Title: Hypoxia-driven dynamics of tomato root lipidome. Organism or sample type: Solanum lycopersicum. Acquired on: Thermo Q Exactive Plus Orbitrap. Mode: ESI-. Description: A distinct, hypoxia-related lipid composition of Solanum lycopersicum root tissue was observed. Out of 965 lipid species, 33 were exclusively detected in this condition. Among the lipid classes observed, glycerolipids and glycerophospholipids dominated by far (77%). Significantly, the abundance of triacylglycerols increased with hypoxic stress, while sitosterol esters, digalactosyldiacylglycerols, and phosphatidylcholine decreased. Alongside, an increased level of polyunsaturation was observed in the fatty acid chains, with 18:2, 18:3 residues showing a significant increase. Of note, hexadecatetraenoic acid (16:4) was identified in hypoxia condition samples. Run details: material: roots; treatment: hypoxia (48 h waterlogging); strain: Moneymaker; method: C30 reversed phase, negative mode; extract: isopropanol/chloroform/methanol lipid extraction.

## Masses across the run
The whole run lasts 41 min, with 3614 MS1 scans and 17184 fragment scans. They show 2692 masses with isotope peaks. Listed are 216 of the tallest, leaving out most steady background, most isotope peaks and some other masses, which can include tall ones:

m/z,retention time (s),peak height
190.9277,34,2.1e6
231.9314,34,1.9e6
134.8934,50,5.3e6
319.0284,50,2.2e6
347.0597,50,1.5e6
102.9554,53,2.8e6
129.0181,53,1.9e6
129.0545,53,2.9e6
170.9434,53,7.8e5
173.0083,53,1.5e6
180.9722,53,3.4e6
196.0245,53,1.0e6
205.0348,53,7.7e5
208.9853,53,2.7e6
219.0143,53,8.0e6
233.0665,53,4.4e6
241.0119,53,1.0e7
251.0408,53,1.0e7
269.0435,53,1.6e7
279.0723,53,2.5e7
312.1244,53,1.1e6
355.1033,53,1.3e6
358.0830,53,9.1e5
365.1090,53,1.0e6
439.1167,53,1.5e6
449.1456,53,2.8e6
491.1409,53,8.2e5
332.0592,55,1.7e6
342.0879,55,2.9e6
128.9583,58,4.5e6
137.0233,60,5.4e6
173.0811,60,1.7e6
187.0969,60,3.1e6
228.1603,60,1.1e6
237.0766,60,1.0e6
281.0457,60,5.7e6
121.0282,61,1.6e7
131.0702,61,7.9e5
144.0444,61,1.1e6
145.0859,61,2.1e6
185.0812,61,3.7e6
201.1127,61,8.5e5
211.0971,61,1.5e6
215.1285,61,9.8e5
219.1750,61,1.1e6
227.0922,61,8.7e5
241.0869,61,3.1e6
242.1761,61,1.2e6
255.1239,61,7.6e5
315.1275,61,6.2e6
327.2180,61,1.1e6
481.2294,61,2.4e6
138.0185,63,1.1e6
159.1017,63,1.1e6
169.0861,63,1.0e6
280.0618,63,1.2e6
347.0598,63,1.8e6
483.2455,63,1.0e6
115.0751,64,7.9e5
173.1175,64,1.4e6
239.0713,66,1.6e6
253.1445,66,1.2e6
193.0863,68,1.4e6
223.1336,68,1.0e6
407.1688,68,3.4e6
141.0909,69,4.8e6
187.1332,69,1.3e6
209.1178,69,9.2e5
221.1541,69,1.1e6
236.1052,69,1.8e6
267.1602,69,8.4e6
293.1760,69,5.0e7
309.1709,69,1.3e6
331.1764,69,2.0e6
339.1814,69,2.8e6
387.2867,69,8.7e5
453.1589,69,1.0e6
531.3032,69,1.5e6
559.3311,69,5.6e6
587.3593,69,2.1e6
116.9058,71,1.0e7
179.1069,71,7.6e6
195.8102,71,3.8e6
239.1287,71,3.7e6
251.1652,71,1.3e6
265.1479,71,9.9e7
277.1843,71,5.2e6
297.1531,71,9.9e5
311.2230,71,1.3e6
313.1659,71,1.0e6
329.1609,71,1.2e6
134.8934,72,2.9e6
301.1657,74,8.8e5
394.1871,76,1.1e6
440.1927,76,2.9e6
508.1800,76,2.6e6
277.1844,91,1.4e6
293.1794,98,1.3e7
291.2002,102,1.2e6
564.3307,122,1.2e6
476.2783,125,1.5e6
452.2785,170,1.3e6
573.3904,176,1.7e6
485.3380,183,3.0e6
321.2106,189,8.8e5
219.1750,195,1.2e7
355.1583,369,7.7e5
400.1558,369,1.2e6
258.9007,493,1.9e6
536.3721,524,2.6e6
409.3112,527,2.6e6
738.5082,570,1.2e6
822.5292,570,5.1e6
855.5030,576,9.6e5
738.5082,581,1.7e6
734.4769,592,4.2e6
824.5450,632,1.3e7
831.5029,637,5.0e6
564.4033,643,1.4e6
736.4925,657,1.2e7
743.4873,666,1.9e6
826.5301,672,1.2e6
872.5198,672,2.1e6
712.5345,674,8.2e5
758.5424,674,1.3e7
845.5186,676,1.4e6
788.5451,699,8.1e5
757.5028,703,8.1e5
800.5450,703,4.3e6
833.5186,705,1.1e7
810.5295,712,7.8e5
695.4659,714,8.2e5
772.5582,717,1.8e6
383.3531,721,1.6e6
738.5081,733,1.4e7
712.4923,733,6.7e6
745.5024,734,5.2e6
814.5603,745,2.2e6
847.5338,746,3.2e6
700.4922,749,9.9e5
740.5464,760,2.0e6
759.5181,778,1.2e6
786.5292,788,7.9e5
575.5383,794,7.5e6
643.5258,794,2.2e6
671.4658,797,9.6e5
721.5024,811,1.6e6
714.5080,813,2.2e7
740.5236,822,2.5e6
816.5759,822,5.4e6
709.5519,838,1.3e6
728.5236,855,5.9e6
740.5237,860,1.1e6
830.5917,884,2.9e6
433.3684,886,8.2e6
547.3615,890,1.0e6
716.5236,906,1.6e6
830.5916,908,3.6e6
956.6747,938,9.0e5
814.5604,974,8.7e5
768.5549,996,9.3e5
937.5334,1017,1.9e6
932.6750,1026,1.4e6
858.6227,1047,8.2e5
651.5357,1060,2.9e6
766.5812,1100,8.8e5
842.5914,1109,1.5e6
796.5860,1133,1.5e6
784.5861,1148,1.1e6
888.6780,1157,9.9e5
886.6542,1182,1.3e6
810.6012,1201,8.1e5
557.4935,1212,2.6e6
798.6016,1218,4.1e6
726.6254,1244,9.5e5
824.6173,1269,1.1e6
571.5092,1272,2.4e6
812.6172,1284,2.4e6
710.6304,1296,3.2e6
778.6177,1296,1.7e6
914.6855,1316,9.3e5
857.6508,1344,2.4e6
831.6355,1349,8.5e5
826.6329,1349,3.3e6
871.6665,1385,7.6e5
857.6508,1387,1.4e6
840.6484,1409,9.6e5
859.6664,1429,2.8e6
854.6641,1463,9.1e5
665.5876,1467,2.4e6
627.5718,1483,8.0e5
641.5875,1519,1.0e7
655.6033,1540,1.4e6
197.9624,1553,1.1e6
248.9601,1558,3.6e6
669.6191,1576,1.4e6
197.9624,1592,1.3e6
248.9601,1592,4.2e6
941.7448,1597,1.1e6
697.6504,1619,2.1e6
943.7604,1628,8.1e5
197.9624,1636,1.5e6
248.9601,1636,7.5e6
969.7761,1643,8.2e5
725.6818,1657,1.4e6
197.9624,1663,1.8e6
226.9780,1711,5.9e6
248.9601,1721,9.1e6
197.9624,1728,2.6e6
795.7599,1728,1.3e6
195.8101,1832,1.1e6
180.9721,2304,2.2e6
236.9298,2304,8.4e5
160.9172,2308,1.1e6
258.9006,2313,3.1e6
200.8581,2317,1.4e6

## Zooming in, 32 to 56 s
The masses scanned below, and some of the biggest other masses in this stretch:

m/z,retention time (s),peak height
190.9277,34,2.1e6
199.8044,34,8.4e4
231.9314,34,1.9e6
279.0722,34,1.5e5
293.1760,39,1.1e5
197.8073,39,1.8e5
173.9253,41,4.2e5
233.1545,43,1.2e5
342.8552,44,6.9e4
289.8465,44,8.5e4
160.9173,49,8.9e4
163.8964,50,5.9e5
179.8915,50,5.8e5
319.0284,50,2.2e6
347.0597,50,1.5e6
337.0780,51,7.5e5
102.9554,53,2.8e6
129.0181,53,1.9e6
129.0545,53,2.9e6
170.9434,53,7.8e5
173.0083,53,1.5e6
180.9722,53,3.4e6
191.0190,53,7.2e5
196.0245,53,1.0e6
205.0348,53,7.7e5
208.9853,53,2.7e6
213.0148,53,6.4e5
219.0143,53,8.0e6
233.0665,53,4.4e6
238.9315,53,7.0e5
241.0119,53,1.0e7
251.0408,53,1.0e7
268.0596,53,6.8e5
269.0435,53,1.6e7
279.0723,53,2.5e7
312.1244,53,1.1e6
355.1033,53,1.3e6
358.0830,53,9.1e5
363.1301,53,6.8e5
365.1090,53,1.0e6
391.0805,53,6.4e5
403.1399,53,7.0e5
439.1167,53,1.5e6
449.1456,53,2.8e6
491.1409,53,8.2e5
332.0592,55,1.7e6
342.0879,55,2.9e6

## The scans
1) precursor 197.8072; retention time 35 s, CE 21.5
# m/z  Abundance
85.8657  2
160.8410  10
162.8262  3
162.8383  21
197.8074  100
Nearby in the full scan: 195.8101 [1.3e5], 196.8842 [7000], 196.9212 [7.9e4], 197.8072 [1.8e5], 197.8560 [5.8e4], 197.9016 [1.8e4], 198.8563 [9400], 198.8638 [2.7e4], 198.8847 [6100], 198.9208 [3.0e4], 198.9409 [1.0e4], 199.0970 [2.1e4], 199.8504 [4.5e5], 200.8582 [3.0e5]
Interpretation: Reads as inorganic or metal-containing ion. Confidence 0.80.

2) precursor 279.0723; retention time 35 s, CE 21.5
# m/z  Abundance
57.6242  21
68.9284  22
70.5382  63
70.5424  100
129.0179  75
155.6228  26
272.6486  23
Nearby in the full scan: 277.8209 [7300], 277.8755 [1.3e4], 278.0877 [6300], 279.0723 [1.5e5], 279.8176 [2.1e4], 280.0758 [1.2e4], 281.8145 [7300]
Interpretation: The ion is C10H15O9-. This scan alone may not settle the call. Much of the strong signal is not assigned to this ion.

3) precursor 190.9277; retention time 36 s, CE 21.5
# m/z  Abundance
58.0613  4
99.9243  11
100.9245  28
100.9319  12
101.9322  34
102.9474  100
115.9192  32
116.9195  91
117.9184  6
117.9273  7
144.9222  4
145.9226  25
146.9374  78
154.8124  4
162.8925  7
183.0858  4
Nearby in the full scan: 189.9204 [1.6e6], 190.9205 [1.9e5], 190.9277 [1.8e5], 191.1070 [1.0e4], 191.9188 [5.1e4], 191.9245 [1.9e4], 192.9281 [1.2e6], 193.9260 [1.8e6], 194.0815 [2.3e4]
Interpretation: Reads as inorganic or metal-containing ion. Confidence 0.80. The spectrum may be mixed.

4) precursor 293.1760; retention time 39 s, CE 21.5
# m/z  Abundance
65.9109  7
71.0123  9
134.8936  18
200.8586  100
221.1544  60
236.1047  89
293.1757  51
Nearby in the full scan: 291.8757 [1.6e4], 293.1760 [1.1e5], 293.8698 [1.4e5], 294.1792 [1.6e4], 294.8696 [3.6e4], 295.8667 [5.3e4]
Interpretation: Ion C17H25O4-, likely [M-H]- of C17H26O4; structure open. Confidence 0.97. The spectrum may be mixed.

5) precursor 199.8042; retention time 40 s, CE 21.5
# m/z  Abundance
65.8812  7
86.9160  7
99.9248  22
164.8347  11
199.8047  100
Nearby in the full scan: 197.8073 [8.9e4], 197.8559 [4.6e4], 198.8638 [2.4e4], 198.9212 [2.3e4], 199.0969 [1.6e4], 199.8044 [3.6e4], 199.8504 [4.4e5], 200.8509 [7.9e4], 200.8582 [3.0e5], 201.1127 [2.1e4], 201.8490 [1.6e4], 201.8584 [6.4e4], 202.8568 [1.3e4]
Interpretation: Reads as inorganic or metal-containing ion. Confidence 0.65. The spectrum may be mixed.

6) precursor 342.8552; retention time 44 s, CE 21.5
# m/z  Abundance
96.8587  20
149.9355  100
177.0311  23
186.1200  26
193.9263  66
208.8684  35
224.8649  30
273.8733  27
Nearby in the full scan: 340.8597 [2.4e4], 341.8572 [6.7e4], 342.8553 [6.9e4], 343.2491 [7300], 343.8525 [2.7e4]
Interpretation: Reads as inorganic or metal-containing ion. This scan alone may not settle the call. Confidence 0.78.

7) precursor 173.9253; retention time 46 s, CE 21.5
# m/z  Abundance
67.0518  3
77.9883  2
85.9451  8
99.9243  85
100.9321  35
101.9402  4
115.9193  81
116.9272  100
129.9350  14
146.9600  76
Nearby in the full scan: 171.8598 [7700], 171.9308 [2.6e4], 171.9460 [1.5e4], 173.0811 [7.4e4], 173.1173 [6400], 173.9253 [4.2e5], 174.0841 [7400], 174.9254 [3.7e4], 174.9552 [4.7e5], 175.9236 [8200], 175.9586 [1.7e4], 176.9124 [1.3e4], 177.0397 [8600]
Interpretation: Reads as inorganic or metal-containing ion. Confidence 0.80.

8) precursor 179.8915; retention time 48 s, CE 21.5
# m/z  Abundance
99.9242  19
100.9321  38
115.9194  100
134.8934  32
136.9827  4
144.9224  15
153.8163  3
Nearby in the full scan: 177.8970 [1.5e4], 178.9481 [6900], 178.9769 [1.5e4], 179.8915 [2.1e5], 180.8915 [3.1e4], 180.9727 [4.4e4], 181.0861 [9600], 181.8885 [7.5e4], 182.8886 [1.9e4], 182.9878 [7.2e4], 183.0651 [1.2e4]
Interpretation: Reads as inorganic or metal-containing ion. Confidence 0.80.

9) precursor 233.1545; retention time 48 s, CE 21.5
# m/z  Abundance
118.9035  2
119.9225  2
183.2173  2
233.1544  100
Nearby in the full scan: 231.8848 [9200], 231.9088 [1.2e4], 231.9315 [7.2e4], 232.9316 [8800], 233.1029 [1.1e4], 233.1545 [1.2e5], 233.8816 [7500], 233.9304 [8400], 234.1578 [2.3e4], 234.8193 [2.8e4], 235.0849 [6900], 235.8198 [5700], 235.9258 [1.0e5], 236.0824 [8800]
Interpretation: Best ion formula, uncertain: C15H21O2-.

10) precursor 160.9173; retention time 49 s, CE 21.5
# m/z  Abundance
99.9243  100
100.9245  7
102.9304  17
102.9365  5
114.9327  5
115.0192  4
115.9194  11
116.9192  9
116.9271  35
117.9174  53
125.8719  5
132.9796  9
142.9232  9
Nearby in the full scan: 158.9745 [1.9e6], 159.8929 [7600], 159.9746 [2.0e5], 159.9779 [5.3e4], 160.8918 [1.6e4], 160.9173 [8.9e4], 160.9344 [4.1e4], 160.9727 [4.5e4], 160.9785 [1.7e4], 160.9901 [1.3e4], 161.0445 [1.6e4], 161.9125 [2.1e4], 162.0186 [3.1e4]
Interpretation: Reads as inorganic or metal-containing ion. Confidence 0.80. The spectrum may be mixed.

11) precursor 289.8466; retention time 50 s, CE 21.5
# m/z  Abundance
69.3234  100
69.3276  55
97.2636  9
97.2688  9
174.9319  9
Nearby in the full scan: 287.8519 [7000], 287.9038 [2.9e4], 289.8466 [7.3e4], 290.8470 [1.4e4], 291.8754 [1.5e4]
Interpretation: Reads as inorganic or metal-containing ion. This scan alone may not settle the call. Confidence 0.78.

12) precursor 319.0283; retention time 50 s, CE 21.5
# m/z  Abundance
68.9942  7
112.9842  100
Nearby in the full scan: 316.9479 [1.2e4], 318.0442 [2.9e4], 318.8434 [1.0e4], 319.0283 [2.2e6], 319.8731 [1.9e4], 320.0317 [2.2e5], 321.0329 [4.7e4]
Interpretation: Best ion formula, uncertain: C9H12NaO11-. This ion alone may not settle the call.

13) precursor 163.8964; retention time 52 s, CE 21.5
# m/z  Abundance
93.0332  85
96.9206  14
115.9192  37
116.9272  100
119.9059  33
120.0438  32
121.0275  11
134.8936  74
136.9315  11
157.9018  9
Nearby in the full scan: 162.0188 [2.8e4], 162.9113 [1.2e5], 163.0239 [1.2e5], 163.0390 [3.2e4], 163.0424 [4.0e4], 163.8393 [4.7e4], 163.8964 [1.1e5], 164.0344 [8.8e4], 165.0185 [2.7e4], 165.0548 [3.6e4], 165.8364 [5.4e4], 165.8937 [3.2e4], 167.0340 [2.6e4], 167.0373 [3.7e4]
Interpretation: Reads as inorganic or metal-containing ion. Confidence 0.80. The spectrum may be mixed.

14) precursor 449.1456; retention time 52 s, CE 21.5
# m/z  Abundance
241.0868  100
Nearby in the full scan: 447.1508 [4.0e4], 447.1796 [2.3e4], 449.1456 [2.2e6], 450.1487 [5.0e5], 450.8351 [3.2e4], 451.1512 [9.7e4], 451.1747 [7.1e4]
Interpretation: The ion is C22H25O10-. Confidence 0.95.

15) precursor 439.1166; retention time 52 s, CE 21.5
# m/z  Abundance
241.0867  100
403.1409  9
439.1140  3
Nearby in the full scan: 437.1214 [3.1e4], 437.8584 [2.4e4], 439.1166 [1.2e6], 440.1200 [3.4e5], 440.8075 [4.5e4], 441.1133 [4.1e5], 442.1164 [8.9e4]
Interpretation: Elutes with scan 14, and the two masses fit one molecule, C21H24O8, as [M+HCOO]- there and [M+Cl]- here. That would make the ion C21H24ClO8-.

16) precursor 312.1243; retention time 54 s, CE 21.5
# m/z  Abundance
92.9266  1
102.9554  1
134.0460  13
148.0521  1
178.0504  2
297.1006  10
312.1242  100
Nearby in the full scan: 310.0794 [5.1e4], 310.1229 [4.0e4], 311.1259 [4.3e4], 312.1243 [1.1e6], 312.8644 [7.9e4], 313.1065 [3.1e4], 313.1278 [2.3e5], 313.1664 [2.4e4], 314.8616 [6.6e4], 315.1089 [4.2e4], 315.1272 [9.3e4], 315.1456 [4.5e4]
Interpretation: Assigned product ions: 178.0504 C9H8NO3-, 134.0460 C4H8NO4-. The ion is C18H18NO4-. Confidence 1.00.

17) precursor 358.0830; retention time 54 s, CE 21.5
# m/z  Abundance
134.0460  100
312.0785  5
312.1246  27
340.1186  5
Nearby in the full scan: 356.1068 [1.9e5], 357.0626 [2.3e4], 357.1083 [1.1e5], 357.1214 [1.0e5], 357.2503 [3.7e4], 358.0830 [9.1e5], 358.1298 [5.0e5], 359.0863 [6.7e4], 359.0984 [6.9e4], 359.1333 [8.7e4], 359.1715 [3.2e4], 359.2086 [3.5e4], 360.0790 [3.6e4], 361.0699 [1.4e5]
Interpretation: Ion C12H16N5O6S-, likely [M+HCOO]- of C11H15N5O4S; structure open. Confidence 0.77.
Candidates for C11H15N5O4S [M+HCOO]-, with the chance of each: 5'-Deoxy-5'-(methylsulfinyl)adenosine, C[S+]([O-])CC1OC(n2cnc3c(N)ncnc32)C(O)C1O (0.12); CSOCC1OC(n2cnc3c(N)ncnc32)C(O)C1O (0.04); something else (0.84)

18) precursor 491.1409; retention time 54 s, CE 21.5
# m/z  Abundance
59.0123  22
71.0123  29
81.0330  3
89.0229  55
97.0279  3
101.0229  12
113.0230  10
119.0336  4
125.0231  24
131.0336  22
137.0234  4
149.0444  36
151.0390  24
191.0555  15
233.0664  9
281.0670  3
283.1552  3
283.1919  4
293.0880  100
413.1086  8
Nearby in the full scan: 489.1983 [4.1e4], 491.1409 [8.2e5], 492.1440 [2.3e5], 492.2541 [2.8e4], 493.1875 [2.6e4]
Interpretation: Assigned ions: 293.0880 C11H17O9-, 191.0555 C7H11O6-, 151.0390 C8H7O3-, 149.0444 C5H9O5-. C19H26O12, seen as [M+HCOO]-. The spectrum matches Gaultherin, COC(=O)c1ccccc1OC1OC(COC2OCC(O)C(O)C2O)C(O)C(O)C1O (MSI level 2). Regioisomers cannot be ruled out by MS2. Class: Organooxygen compounds.

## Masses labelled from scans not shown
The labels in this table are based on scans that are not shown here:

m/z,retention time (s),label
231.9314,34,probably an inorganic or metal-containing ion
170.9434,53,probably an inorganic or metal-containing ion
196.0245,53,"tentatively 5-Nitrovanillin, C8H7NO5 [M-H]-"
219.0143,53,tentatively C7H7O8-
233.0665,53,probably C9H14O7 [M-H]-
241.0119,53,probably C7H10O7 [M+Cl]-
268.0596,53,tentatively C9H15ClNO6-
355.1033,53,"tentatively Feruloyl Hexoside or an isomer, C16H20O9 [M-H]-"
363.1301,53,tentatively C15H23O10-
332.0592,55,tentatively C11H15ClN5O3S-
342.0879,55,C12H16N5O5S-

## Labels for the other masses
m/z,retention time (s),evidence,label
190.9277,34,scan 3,probably an inorganic or metal-containing ion
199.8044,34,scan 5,probably an inorganic or metal-containing ion
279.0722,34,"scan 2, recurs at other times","probably C10H15O9- (the spectrum may be mixed) (perhaps background, or a peak's tail)"
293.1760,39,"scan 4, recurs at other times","probably C17H26O4 [M-H]- (the spectrum may be mixed) (perhaps background, or a peak's tail)"
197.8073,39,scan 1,probably an inorganic or metal-containing ion
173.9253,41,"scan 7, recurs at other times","probably an inorganic or metal-containing ion (perhaps background, or a peak's tail)"
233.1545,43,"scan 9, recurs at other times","tentatively C15H21O2- (perhaps background, or a peak's tail)"
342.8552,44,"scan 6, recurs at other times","probably an inorganic or metal-containing ion (perhaps background, or a peak's tail)"
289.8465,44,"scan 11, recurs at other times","probably an inorganic or metal-containing ion (perhaps background, or a peak's tail)"
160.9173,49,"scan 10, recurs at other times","probably an inorganic or metal-containing ion (perhaps background, or a peak's tail)"
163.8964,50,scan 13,probably an inorganic or metal-containing ion
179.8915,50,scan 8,probably an inorganic or metal-containing ion
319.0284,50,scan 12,tentatively C9H12NaO11-
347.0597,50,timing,probably [M+CF3COO]- of the molecule that gives 233.0665 (C9H14O7)
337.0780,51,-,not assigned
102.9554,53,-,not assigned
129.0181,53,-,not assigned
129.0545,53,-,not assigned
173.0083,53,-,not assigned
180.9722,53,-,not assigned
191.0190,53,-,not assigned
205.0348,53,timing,probably [M-H]- of the molecule that gives 241.0119 (C7H10O7)
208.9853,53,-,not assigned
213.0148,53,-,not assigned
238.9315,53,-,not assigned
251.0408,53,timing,probably [M+HCOO]- of the molecule that gives 241.0119 (C7H10O7)
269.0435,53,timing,probably [M+Cl]- of the molecule that gives 233.0665 (C9H14O7)
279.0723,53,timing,probably [M+HCOO]- of the molecule that gives 233.0665 (C9H14O7)
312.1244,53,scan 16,C18H18NO4-
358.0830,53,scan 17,probably C11H15N5O4S [M+HCOO]-
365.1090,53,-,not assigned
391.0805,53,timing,probably [M+Cl]- of the molecule that gives 355.1033 (tentatively Feruloyl Hexoside or an isomer)
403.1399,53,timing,probably [M-H]- of the molecule that gives 439.1167 (C21H24O8)
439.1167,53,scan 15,probably C21H24O8 [M+Cl]-
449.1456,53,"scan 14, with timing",probably [M+HCOO]- of the molecule that gives 439.1167 (C21H24O8)
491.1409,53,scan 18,"putatively Gaultherin or an isomer, C19H26O12 [M+HCOO]-"

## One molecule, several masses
- At 53 s, 2 masses probably come from one molecule, tentatively Feruloyl Hexoside or an isomer (C16H20O9): 355.1033 [M-H]- and 391.0805 [M+Cl]-.
- At 53 s, 3 masses probably come from one molecule, C21H24O8: 439.1167 [M+Cl]-, 403.1399 [M-H]- and 449.1456 [M+HCOO]-.
- At 53 s, 3 masses probably come from one molecule, C7H10O7: 241.0119 [M+Cl]-, 205.0348 [M-H]- and 251.0408 [M+HCOO]-.
- At 53 s, 4 masses probably come from one molecule, C9H14O7: 233.0665 [M-H]-, 279.0723 [M+HCOO]-, 269.0435 [M+Cl]- and 347.0597 [M+CF3COO]-.